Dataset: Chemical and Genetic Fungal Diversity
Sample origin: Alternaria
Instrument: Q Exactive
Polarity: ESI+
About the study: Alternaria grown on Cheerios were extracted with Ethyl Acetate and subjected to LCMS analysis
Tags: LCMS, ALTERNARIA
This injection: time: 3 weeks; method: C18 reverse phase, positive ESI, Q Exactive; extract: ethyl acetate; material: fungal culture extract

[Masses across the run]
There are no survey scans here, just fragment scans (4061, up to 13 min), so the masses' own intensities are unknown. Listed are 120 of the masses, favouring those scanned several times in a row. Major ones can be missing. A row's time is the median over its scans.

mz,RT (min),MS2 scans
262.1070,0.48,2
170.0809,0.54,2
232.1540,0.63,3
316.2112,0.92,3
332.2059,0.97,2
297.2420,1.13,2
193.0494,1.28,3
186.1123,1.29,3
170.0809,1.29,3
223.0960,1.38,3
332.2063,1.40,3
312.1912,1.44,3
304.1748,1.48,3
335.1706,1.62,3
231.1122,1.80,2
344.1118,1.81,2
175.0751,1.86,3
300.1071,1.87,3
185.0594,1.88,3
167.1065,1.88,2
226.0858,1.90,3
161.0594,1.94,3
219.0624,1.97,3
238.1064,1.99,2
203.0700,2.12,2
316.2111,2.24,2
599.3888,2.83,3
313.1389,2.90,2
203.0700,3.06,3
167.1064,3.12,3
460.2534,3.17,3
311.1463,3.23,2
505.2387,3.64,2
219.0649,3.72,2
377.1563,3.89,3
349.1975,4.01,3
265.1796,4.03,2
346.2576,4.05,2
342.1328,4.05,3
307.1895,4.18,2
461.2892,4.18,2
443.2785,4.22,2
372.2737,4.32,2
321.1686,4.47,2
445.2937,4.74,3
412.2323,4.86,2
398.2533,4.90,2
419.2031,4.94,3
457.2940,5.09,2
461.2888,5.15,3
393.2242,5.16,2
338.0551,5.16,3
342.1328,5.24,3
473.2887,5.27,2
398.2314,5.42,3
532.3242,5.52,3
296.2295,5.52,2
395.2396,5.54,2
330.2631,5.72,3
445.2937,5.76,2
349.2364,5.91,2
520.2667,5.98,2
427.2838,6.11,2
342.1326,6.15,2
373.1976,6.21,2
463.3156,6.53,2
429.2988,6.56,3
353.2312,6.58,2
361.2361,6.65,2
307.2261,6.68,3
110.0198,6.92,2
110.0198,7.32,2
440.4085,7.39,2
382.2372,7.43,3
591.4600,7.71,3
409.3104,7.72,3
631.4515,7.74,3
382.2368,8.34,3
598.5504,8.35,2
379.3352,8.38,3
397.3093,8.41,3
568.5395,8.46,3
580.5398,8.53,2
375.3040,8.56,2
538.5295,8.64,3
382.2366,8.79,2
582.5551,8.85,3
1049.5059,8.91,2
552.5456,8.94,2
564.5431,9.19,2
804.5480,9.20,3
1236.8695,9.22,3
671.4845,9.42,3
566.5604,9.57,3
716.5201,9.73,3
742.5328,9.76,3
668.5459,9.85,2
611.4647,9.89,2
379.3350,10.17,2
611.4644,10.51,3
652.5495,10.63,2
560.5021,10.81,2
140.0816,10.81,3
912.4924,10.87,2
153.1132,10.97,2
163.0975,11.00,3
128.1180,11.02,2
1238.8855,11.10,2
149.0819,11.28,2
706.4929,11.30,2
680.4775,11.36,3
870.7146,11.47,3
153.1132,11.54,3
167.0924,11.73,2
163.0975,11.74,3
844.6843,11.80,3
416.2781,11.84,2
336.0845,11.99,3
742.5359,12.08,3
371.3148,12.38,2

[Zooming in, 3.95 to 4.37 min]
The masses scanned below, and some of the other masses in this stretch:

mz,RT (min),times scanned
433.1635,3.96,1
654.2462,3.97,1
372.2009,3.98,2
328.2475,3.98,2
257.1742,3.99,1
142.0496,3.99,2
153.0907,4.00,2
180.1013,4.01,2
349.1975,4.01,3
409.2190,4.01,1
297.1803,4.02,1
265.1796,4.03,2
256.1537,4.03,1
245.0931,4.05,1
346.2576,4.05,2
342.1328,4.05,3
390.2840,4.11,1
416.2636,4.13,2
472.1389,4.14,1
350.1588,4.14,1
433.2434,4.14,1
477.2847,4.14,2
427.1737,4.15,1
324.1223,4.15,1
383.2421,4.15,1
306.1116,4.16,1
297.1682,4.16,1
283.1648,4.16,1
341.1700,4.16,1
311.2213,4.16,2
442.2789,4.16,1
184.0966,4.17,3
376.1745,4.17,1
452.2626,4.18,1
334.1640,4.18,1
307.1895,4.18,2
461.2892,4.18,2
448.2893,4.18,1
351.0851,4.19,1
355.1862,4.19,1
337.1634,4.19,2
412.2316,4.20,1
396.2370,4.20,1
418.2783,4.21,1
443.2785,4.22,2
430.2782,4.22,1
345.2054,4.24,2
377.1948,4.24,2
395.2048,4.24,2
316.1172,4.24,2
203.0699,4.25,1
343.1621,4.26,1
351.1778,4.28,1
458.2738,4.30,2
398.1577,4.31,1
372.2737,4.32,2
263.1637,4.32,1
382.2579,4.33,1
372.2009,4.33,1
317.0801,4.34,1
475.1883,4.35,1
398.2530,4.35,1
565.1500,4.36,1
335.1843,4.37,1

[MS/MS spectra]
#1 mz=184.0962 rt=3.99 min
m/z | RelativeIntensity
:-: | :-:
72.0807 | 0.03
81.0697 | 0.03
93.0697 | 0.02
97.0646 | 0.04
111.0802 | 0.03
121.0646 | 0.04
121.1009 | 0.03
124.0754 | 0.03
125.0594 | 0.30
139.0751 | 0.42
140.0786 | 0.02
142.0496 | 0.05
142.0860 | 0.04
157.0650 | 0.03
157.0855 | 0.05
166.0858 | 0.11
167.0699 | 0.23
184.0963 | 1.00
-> Ion C9H14NO3+, likely [M+H]+ of C9H13NO3; structure open. (p = 0.92).
Assigned peaks:
- m/z 184.0963 C9H14NO3+ (precursor)
- m/z 167.0699 C9H11O3+ loss of NH3
- m/z 166.0858 C9H12NO2+ loss of H2O
- m/z 157.0855 C8H13O3+ loss of HCN
- m/z 142.0860 C7H12NO2+ loss of C2H2O
- m/z 142.0496 C6H8NO3+ loss of C3H6
- m/z 139.0751 C8H11O2+ loss of CH3NO
- m/z 125.0594 C7H9O2+ loss of C2H5NO
- m/z 124.0754 C7H10NO+ loss of C2H4O2
- m/z 121.0646 C8H9O+ loss of CH5NO2
- m/z 111.0802 C7H11O+ loss of C2H3NO2
- m/z 97.0646 C6H9O+ loss of C3H5NO2
- m/z 93.0697 C7H9+ loss of C2H5NO3
- m/z 81.0697 C6H9+
- m/z 72.0807 C4H10N+
Chance of each structure for C9H13NO3 [M+H]+:
- 3-Aipta, CC(=O)C1=C(O)C(C(C)C)NC1=O, p=15%
- none of these, p=85%

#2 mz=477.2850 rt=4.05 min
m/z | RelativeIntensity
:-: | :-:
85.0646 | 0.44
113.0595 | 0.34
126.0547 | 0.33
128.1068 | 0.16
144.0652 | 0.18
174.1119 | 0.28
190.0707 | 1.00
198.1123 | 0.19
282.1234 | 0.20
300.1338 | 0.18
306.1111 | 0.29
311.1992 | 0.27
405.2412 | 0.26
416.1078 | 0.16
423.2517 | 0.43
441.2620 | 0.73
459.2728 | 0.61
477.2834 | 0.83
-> Ion formula C27H41O7+; adduct and structure open. A better scan would help confirm this.

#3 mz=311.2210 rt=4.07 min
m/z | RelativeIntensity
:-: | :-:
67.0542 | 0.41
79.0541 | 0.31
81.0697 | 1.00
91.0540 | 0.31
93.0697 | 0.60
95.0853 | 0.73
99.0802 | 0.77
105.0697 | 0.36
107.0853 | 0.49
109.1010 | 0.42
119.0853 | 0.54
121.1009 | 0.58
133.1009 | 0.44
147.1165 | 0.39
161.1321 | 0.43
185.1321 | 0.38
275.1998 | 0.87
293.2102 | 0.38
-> Ion formula C18H31O4+; adduct and structure open. (p = 1.00).
Assigned peaks:
- m/z 293.2102 C18H29O3+ loss of H2O
- m/z 275.1998 C18H27O2+ loss of 2 H2O
- m/z 161.1321 C12H17+
- m/z 147.1165 C11H15+
- m/z 133.1009 C10H13+
- m/z 119.0853 C9H11+
- m/z 109.1010 C8H13+
- m/z 107.0853 C8H11+
- m/z 105.0697 C8H9+
- m/z 99.0802 C6H11O+
- m/z 95.0853 C7H11+
- m/z 93.0697 C7H9+
- m/z 91.0540 C7H7+
- m/z 81.0697 C6H9+
- m/z 79.0541 C6H7+
- m/z 67.0542 C5H7+

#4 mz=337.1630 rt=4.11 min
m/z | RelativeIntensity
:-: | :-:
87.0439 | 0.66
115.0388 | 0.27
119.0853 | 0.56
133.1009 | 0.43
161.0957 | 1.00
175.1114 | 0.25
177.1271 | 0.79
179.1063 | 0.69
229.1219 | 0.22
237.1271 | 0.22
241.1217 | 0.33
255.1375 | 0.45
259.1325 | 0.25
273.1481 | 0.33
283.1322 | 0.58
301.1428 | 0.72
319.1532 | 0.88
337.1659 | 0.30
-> Ion formula C18H25O6+; adduct and structure open. (p = 0.99).
Assigned peaks:
- m/z 337.1659 C18H25O6+ (precursor)
- m/z 319.1532 C18H23O5+ loss of H2O
- m/z 301.1428 C18H21O4+ loss of 2 H2O
- m/z 283.1322 C18H19O3+ loss of 3 H2O
- m/z 273.1481 C17H21O3+ loss of CH2O2 + H2O
- m/z 259.1325 C16H19O3+ loss of C2H6O3
- m/z 255.1375 C17H19O2+
- m/z 241.1217 C16H17O2+
- m/z 237.1271 C17H17O+
- m/z 229.1219 C15H17O2+
- m/z 179.1063 C11H15O2+
- m/z 177.1271 C12H17O+
- m/z 175.1114 C12H15O+
- m/z 161.0957 C11H13O+
- m/z 133.1009 C10H13+
- m/z 119.0853 C9H11+
- m/z 115.0388 C5H7O3+
- m/z 87.0439 C4H7O2+

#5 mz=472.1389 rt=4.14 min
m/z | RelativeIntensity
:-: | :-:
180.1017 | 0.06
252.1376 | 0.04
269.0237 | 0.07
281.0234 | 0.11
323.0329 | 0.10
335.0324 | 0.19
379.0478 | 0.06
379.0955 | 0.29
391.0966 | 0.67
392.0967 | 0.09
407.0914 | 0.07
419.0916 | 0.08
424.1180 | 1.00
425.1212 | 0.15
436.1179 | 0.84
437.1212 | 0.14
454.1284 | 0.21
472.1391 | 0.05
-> Precursor loses H2O to 454.1284, 2 H2O to 436.1179. No confident formula. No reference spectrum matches.

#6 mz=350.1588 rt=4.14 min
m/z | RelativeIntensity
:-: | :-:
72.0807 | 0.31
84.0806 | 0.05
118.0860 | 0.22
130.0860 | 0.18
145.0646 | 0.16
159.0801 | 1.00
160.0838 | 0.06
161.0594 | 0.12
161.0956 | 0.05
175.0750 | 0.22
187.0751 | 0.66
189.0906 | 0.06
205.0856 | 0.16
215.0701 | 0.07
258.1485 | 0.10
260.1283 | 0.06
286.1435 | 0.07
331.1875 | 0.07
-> Ion C18H24NO6+, likely [M+H]+ of C18H23NO6; structure open. (p = 0.84). Class: Carboxylic acids and derivatives.
Assigned peaks:
- m/z 286.1435 C17H20NO3+ loss of CH2O2 + H2O
- m/z 260.1283 C15H18NO3+ loss of C3H6O3
- m/z 258.1485 C16H20NO2+ loss of C2H4O4
- m/z 215.0701 C13H11O3+
- m/z 205.0856 C12H13O3+
- m/z 189.0906 C12H13O2+
- m/z 187.0751 C12H11O2+
- m/z 175.0750 C11H11O2+
- m/z 161.0956 C11H13O+
- m/z 161.0594 C10H9O2+
- m/z 159.0801 C11H11O+
- m/z 145.0646 C10H9O+
- m/z 130.0860 C6H12NO2+
- m/z 118.0860 C5H12NO2+
- m/z 84.0806 C5H10N+
- m/z 72.0807 C4H10N+

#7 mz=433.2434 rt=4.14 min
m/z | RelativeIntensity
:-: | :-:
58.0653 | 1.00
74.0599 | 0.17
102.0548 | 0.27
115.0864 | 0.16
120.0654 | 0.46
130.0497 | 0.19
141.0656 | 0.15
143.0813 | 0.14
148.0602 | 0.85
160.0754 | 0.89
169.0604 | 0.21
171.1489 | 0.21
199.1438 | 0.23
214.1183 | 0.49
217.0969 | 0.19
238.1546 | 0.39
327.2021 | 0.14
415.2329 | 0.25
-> [M+H]+ of C22H32N4O5; a weak lead is CC(C)CC1NC(=O)C(C)N(C)C(=O)CNC(=O)C(C(O)c2ccccc2)N(C)C1=O or something close to it. (p = 0.62). Class: Carboxylic acids and derivatives.
Assigned peaks:
- m/z 415.2329 C22H31N4O4+ loss of H2O
- m/z 327.2021 C15H27N4O4+
- m/z 238.1546 C12H20N3O2+
- m/z 217.0969 C12H13N2O2+
- m/z 214.1183 C9H16N3O3+
- m/z 199.1438 C10H19N2O2+
- m/z 171.1489 C9H19N2O+
- m/z 169.0604 C7H9N2O3+
- m/z 160.0754 C10H10NO+
- m/z 148.0602 C5H10NO4+
- m/z 143.0813 C6H11N2O2+
- m/z 141.0656 C6H9N2O2+
- m/z 130.0497 C5H8NO3+
- m/z 120.0654 C4H10NO3+
- m/z 115.0864 C5H11N2O+
- m/z 102.0548 C4H8NO2+
- m/z 74.0599 C3H8NO+
- m/z 58.0653 C3H8N+

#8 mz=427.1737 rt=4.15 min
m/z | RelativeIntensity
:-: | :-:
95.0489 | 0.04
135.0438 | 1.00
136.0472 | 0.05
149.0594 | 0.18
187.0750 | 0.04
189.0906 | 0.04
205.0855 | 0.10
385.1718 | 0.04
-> Ion formula probably C24H27O7+. (p = 0.66).
Assigned peaks:
- m/z 205.0855 C12H13O3+
- m/z 189.0906 C12H13O2+
- m/z 187.0750 C12H11O2+
- m/z 149.0594 C9H9O2+
- m/z 135.0438 C8H7O2+

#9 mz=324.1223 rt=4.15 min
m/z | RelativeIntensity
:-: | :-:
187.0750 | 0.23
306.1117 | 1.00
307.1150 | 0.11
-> Ion formula C19H18NO4+; adduct and structure open. (p = 1.00).
Assigned peaks:
- m/z 306.1117 C19H16NO3+ loss of H2O
- m/z 187.0750 C12H11O2+

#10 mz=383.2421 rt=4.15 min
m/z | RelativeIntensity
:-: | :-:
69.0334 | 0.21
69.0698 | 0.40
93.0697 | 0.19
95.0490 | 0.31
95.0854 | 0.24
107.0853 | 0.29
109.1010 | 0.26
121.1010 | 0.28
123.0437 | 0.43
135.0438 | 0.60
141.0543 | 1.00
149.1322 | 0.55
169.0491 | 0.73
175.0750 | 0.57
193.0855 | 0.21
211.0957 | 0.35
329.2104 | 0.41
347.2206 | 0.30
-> Ion C21H35O6+, likely [M+H]+ of C21H34O6; structure open. (p = 0.97).
Assigned peaks:
- m/z 347.2206 C21H31O4+ loss of 2 H2O
- m/z 329.2104 C21H29O3+ loss of 3 H2O
- m/z 211.0957 C11H15O4+
- m/z 193.0855 C11H13O3+
- m/z 175.0750 C11H11O2+
- m/z 169.0491 C8H9O4+
- m/z 149.1322 C11H17+
- m/z 141.0543 C7H9O3+
- m/z 135.0438 C8H7O2+
- m/z 123.0437 C7H7O2+
- m/z 109.1010 C8H13+
- m/z 107.0853 C8H11+
- m/z 95.0854 C7H11+
- m/z 95.0490 C6H7O+
- m/z 93.0697 C7H9+
- m/z 69.0698 C5H9+
- m/z 69.0334 C4H5O+

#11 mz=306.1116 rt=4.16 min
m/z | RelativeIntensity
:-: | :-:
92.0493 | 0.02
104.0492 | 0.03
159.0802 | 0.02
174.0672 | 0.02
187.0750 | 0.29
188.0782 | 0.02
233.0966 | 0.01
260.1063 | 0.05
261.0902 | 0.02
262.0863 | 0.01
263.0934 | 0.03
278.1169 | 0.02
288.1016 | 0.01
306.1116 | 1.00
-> Ion formula probably C19H16NO3+. (p = 0.79).
Assigned peaks:
- m/z 306.1116 C19H16NO3+ (precursor)
- m/z 278.1169 C18H16NO2+ loss of CO
- m/z 263.0934 C17H13NO2+•
- m/z 261.0902 C18H13O2+ loss of CH3NO
- m/z 260.1063 C18H14NO+ loss of CH2O2
- m/z 233.0966 C17H13O+ loss of C2H3NO2
- m/z 187.0750 C12H11O2+
- m/z 159.0802 C11H11O+
- m/z 104.0492 C7H6N+
- m/z 92.0493 C6H6N+

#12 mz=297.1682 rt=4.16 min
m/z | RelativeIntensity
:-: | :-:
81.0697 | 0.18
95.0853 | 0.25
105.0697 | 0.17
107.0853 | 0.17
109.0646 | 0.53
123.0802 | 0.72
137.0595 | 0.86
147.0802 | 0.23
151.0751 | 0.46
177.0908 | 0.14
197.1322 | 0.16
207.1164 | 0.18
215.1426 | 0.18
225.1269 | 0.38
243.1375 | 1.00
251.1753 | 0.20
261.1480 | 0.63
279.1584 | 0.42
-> Ion formula C16H25O5+; adduct and structure open. (p = 1.00).
Assigned peaks:
- m/z 279.1584 C16H23O4+ loss of H2O
- m/z 261.1480 C16H21O3+ loss of 2 H2O
- m/z 243.1375 C16H19O2+ loss of 3 H2O
- m/z 225.1269 C16H17O+
- m/z 215.1426 C15H19O+
- m/z 207.1164 C16H15+
- m/z 197.1322 C15H17+
- m/z 177.0908 C11H13O2+
- m/z 151.0751 C9H11O2+
- m/z 147.0802 C10H11O+
- m/z 137.0595 C8H9O2+
- m/z 123.0802 C8H11O+
- m/z 109.0646 C7H9O+
- m/z 107.0853 C8H11+
- m/z 105.0697 C8H9+
- m/z 95.0853 C7H11+
- m/z 81.0697 C6H9+

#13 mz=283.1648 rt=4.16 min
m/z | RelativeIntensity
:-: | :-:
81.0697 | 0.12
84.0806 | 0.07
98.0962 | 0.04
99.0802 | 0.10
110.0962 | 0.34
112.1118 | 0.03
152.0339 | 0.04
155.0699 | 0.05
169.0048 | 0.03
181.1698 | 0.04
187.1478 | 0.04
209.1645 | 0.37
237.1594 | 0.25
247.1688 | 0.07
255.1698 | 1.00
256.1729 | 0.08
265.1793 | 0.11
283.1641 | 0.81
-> Ion C14H23N2O4+, likely [M+H]+ of C14H22N2O4; structure open. (p = 0.82). Class: Carboxylic acids and derivatives.
Assigned peaks:
- m/z 283.1641 C14H23N2O4+ (precursor)
- m/z 255.1698 C13H23N2O3+ loss of CO
- m/z 237.1594 C13H21N2O2+ loss of CH2O2
- m/z 209.1645 C12H21N2O+ loss of C2H2O3
- m/z 155.0699 C8H11O3+
- m/z 110.0962 C7H12N+
- m/z 99.0802 C6H11O+
- m/z 98.0962 C6H12N+
- m/z 84.0806 C5H10N+
- m/z 81.0697 C6H9+

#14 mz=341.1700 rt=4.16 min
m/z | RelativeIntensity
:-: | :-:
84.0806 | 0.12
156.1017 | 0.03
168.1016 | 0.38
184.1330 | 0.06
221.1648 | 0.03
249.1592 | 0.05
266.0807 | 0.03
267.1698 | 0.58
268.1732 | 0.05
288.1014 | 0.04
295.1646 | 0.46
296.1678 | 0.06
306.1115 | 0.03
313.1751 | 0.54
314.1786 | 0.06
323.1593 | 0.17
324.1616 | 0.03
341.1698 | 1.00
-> Ion C16H25N2O6+, likely [M+H]+ of C16H24N2O6; structure open. (p = 0.87).
Assigned peaks:
- m/z 341.1698 C16H25N2O6+ (precursor)
- m/z 323.1593 C16H23N2O5+ loss of H2O
- m/z 313.1751 C15H25N2O5+ loss of CO
- m/z 295.1646 C15H23N2O4+ loss of CH2O2
- m/z 267.1698 C14H23N2O3+ loss of C2H2O3
- m/z 249.1592 C14H21N2O2+ loss of C2H4O4
- m/z 221.1648 C13H21N2O+
- m/z 184.1330 C10H18NO2+
- m/z 168.1016 C9H14NO2+
- m/z 156.1017 C8H14NO2+
- m/z 84.0806 C5H10N+

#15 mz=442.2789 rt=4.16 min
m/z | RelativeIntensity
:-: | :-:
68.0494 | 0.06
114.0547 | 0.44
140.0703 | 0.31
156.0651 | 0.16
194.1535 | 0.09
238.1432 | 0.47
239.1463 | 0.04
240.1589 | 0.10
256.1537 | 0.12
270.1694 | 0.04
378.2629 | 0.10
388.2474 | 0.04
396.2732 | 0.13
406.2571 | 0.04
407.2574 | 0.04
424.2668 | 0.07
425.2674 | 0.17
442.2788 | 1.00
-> Ion formula probably C23H40NO7+. A better scan would help confirm this. (p = 0.76).
Assigned peaks:
- m/z 442.2788 C23H40NO7+ (precursor)
- m/z 406.2571 C23H36NO5+ loss of 2 H2O
- m/z 396.2732 C22H38NO5+ loss of CH2O2
- m/z 388.2474 C23H34NO4+ loss of 3 H2O
- m/z 378.2629 C22H36NO4+ loss of CH2O2 + H2O
- m/z 270.1694 C14H24NO4+
- m/z 256.1537 C13H22NO4+
- m/z 240.1589 C13H22NO3+
- m/z 238.1432 C13H20NO3+
- m/z 194.1535 C12H20NO+
- m/z 156.0651 C7H10NO3+
- m/z 140.0703 C7H10NO2+
- m/z 114.0547 C5H8NO2+
- m/z 68.0494 C4H6N+

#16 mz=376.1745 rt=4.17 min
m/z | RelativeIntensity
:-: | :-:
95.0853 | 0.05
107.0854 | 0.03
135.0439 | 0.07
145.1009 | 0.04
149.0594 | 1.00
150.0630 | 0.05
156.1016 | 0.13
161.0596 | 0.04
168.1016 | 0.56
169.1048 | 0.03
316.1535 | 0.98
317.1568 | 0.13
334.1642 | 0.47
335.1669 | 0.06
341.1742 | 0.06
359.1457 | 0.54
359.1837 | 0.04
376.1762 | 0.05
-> Ion formula C20H26NO6+; adduct and structure open. (p = 0.99).
Assigned peaks:
- m/z 376.1762 C20H26NO6+ (precursor)
- m/z 334.1642 C18H24NO5+ loss of C2H2O
- m/z 316.1535 C18H22NO4+ loss of C2H4O2
- m/z 168.1016 C9H14NO2+
- m/z 156.1016 C8H14NO2+
- m/z 149.0594 C9H9O2+
- m/z 135.0439 C8H7O2+
- m/z 95.0853 C7H11+

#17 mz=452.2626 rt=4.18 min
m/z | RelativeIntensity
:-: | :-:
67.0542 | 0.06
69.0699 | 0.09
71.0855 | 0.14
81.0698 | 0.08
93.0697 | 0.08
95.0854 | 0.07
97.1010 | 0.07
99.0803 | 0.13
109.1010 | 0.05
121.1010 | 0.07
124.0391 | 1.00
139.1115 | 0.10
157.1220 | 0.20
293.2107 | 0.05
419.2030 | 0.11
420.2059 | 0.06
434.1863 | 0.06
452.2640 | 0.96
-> Ion formula probably C24H38NO7+. The call may need more than this one scan. (p = 0.56).
Assigned peaks:
- m/z 452.2640 C24H38NO7+ (precursor)
- m/z 293.2107 C18H29O3+
- m/z 157.1220 C9H17O2+
- m/z 139.1115 C9H15O+
- m/z 109.1010 C8H13+
- m/z 99.0803 C6H11O+
- m/z 97.1010 C7H13+
- m/z 95.0854 C7H11+
- m/z 93.0697 C7H9+
- m/z 81.0698 C6H9+
- m/z 71.0855 C5H11+
- m/z 69.0699 C5H9+
- m/z 67.0542 C5H7+

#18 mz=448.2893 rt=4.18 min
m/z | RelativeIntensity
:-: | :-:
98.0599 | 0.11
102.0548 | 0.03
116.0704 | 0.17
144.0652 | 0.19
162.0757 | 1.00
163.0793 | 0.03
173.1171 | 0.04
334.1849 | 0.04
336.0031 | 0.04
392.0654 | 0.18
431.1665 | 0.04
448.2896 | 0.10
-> Ion formula probably C22H42NO8+. This ion alone may not settle the call. (p = 0.59).
Assigned peaks:
- m/z 448.2896 C22H42NO8+ (precursor)
- m/z 162.0757 C6H12NO4+
- m/z 144.0652 C6H10NO3+
- m/z 116.0704 C5H10NO2+
- m/z 98.0599 C5H8NO+

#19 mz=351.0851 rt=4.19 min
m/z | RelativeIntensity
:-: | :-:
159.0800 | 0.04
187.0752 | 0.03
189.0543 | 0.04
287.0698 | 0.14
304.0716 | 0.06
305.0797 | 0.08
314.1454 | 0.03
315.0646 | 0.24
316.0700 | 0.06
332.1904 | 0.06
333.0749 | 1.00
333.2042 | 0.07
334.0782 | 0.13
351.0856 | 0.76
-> Ion C20H15O6+, likely [M+H]+ of C20H14O6; structure open. (p = 0.87).
Assigned peaks:
- m/z 351.0856 C20H15O6+ (precursor)
- m/z 333.0749 C20H13O5+ loss of H2O
- m/z 315.0646 C20H11O4+ loss of 2 H2O
- m/z 305.0797 C19H13O4+ loss of CH2O2
- m/z 287.0698 C19H11O3+ loss of CH2O2 + H2O
- m/z 189.0543 C11H9O3+
Chance of each structure for C20H14O6 [M+H]+:
- Stemphyltoxin II, O=C1CCC2(O)c3c(ccc(O)c31)-c1ccc(O)c3c1C2C1OC1C3=O, p=10%
- O=C1C=Cc2c3c4c(c(O)ccc4c4ccc(O)c1c24)C(O)C(O)C3O, p=9%
- Alteichin, O=C1CC(O)C2c3c(ccc(O)c31)-c1ccc(O)c3c1C2(O)C=CC3=O, p=4%
- none of these, p=77%

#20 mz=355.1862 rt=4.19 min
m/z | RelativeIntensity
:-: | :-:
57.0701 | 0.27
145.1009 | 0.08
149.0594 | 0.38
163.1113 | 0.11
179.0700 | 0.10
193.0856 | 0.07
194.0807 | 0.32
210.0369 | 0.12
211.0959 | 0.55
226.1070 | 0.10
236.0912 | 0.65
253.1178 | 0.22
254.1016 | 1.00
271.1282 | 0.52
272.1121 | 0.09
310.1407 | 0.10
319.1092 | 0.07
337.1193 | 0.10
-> Ion formula probably C17H27N2O6+. (p = 0.56).
Assigned peaks:
- m/z 272.1121 C12H18NO6+ loss of C5H9N
- m/z 271.1282 C12H19N2O5+ loss of C5H8O
- m/z 254.1016 C12H16NO5+
- m/z 253.1178 C12H17N2O4+
- m/z 236.0912 C12H14NO4+
- m/z 226.1070 C11H16NO4+
- m/z 211.0959 C11H15O4+
- m/z 194.0807 C10H12NO3+
- m/z 193.0856 C11H13O3+
- m/z 179.0700 C10H11O3+
- m/z 163.1113 C11H15O+
- m/z 149.0594 C9H9O2+
- m/z 145.1009 C11H13+
- m/z 57.0701 C4H9+

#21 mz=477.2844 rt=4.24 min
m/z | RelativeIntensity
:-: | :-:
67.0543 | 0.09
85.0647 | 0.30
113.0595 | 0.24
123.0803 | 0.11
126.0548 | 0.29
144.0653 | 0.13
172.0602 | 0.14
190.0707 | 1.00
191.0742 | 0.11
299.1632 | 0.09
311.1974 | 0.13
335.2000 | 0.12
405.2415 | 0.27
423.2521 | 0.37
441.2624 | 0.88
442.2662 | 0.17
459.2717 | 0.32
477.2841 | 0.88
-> Ion formula probably C27H41O7+. A better scan would help confirm this. (p = 0.78).
Assigned peaks:
- m/z 477.2841 C27H41O7+ (precursor)
- m/z 459.2717 C27H39O6+ loss of H2O
- m/z 441.2624 C27H37O5+ loss of 2 H2O
- m/z 423.2521 C27H35O4+ loss of 3 H2O
- m/z 405.2415 C27H33O3+
- m/z 299.1632 C19H23O3+
- m/z 123.0803 C8H11O+
- m/z 113.0595 C6H9O2+
- m/z 85.0647 C5H9O+
- m/z 67.0543 C5H7+

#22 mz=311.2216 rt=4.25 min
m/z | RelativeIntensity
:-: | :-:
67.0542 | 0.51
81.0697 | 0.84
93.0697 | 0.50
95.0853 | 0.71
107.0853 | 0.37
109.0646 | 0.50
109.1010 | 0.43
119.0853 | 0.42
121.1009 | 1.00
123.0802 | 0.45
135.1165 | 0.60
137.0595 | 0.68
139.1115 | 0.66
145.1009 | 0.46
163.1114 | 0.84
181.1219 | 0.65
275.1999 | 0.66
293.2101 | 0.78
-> Ion formula C18H31O4+; adduct and structure open. (p = 1.00).
Assigned peaks:
- m/z 293.2101 C18H29O3+ loss of H2O
- m/z 275.1999 C18H27O2+ loss of 2 H2O
- m/z 181.1219 C11H17O2+
- m/z 163.1114 C11H15O+
- m/z 145.1009 C11H13+
- m/z 139.1115 C9H15O+
- m/z 137.0595 C8H9O2+
- m/z 135.1165 C10H15+
- m/z 123.0802 C8H11O+
- m/z 119.0853 C9H11+
- m/z 109.1010 C8H13+
- m/z 109.0646 C7H9O+
- m/z 107.0853 C8H11+
- m/z 95.0853 C7H11+
- m/z 93.0697 C7H9+
- m/z 81.0697 C6H9+
- m/z 67.0542 C5H7+

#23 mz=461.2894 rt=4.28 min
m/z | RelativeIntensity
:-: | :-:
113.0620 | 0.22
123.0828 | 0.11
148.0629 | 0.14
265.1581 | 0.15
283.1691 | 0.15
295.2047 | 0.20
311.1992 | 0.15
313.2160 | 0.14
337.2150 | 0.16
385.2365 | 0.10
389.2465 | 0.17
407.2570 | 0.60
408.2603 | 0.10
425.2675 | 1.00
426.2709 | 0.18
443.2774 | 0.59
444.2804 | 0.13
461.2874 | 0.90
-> Ion C27H41O6+, likely [M+H]+ of C27H40O6; structure open. (p = 0.75).
Assigned peaks:
- m/z 461.2874 C27H41O6+ (precursor)
- m/z 443.2774 C27H39O5+ loss of H2O
- m/z 425.2675 C27H37O4+ loss of 2 H2O
- m/z 407.2570 C27H35O3+ loss of 3 H2O
- m/z 389.2465 C27H33O2+
- m/z 385.2365 C24H33O4+ loss of C3H8O2
- m/z 313.2160 C21H29O2+
- m/z 311.1992 C21H27O2+
- m/z 295.2047 C21H27O+
- m/z 283.1691 C19H23O2+

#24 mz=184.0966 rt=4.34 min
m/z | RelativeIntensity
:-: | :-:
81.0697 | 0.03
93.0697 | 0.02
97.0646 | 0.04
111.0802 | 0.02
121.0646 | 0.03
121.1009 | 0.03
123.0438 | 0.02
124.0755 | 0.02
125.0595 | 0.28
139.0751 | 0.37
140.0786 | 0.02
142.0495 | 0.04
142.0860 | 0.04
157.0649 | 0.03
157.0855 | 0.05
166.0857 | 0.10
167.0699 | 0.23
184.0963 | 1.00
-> Ion formula C9H14NO3+; adduct and structure open. (p = 1.00).
Assigned peaks:
- m/z 184.0963 C9H14NO3+ (precursor)
- m/z 167.0699 C9H11O3+ loss of NH3
- m/z 166.0857 C9H12NO2+ loss of H2O
- m/z 157.0855 C8H13O3+ loss of HCN
- m/z 142.0860 C7H12NO2+ loss of C2H2O
- m/z 142.0495 C6H8NO3+ loss of C3H6
- m/z 139.0751 C8H11O2+ loss of CH3NO
- m/z 125.0595 C7H9O2+ loss of C2H5NO
- m/z 124.0755 C7H10NO+ loss of C2H4O2
- m/z 123.0438 C7H7O2+ loss of C2H7NO
- m/z 121.0646 C8H9O+ loss of CH5NO2
- m/z 111.0802 C7H11O+ loss of C2H3NO2
- m/z 97.0646 C6H9O+ loss of C3H5NO2
- m/z 93.0697 C7H9+ loss of C2H5NO3
- m/z 81.0697 C6H9+

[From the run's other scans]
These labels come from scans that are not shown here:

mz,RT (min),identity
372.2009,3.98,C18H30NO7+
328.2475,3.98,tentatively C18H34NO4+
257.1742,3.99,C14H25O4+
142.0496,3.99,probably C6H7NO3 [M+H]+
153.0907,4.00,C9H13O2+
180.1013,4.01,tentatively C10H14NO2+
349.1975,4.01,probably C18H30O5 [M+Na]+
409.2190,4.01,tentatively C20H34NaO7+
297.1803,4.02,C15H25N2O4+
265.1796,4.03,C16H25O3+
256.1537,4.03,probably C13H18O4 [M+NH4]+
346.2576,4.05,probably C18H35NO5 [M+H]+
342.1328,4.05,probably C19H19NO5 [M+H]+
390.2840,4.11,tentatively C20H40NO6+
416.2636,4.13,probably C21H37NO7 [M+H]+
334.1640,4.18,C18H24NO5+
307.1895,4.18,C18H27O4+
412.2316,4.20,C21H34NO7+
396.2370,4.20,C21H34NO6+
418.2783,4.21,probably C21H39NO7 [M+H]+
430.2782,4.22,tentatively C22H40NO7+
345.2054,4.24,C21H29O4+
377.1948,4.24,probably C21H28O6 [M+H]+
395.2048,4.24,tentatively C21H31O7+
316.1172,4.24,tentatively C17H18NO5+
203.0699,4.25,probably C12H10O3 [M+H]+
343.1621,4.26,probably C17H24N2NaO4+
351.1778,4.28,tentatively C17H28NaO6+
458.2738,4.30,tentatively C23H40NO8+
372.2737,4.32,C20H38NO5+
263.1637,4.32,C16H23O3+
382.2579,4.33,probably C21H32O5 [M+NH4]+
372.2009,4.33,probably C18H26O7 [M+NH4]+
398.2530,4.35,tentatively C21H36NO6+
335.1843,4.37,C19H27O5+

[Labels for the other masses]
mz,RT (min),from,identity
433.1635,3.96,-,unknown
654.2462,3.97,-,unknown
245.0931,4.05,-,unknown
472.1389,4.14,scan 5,unknown
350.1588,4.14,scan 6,probably C18H23NO6 [M+H]+
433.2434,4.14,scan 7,"tentatively CC(C)CC1NC(=O)C(C)N(C)C(=O)CNC(=O)C(C(O)c2ccccc2)N(C)C1=O or an isomer, C22H32N4O5 [M+H]+"
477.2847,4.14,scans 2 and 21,probably C27H41O7+
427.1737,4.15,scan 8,tentatively C24H27O7+
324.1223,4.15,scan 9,C19H18NO4+
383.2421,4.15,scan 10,probably C21H34O6 [M+H]+
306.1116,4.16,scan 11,tentatively C19H16NO3+
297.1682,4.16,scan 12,C16H25O5+
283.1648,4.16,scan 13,probably C14H22N2O4 [M+H]+
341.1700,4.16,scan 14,probably C16H24N2O6 [M+H]+
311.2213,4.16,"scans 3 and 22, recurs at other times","C18H31O4+ (perhaps background, or a peak's tail)"
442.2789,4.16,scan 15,tentatively C23H40NO7+
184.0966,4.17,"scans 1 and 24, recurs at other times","probably C9H13NO3 [M+H]+ (perhaps background, or a peak's tail)"
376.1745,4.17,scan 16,C20H26NO6+
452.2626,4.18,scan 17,tentatively C24H38NO7+
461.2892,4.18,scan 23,probably C27H40O6 [M+H]+
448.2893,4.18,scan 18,tentatively C22H42NO8+
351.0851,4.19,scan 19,probably C20H14O6 [M+H]+
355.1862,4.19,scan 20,tentatively C17H27N2O6+
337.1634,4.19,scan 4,C18H25O6+
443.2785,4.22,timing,probably [M+H-H2O]+ of the molecule that gives 461.2892 (C27H40O6)
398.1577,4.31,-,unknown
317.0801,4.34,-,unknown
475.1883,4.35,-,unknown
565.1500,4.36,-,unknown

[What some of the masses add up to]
- At 4.18 min, 2 masses probably come from one molecule, C27H40O6: 461.2892 [M+H]+ and 443.2785 [M+H-H2O]+.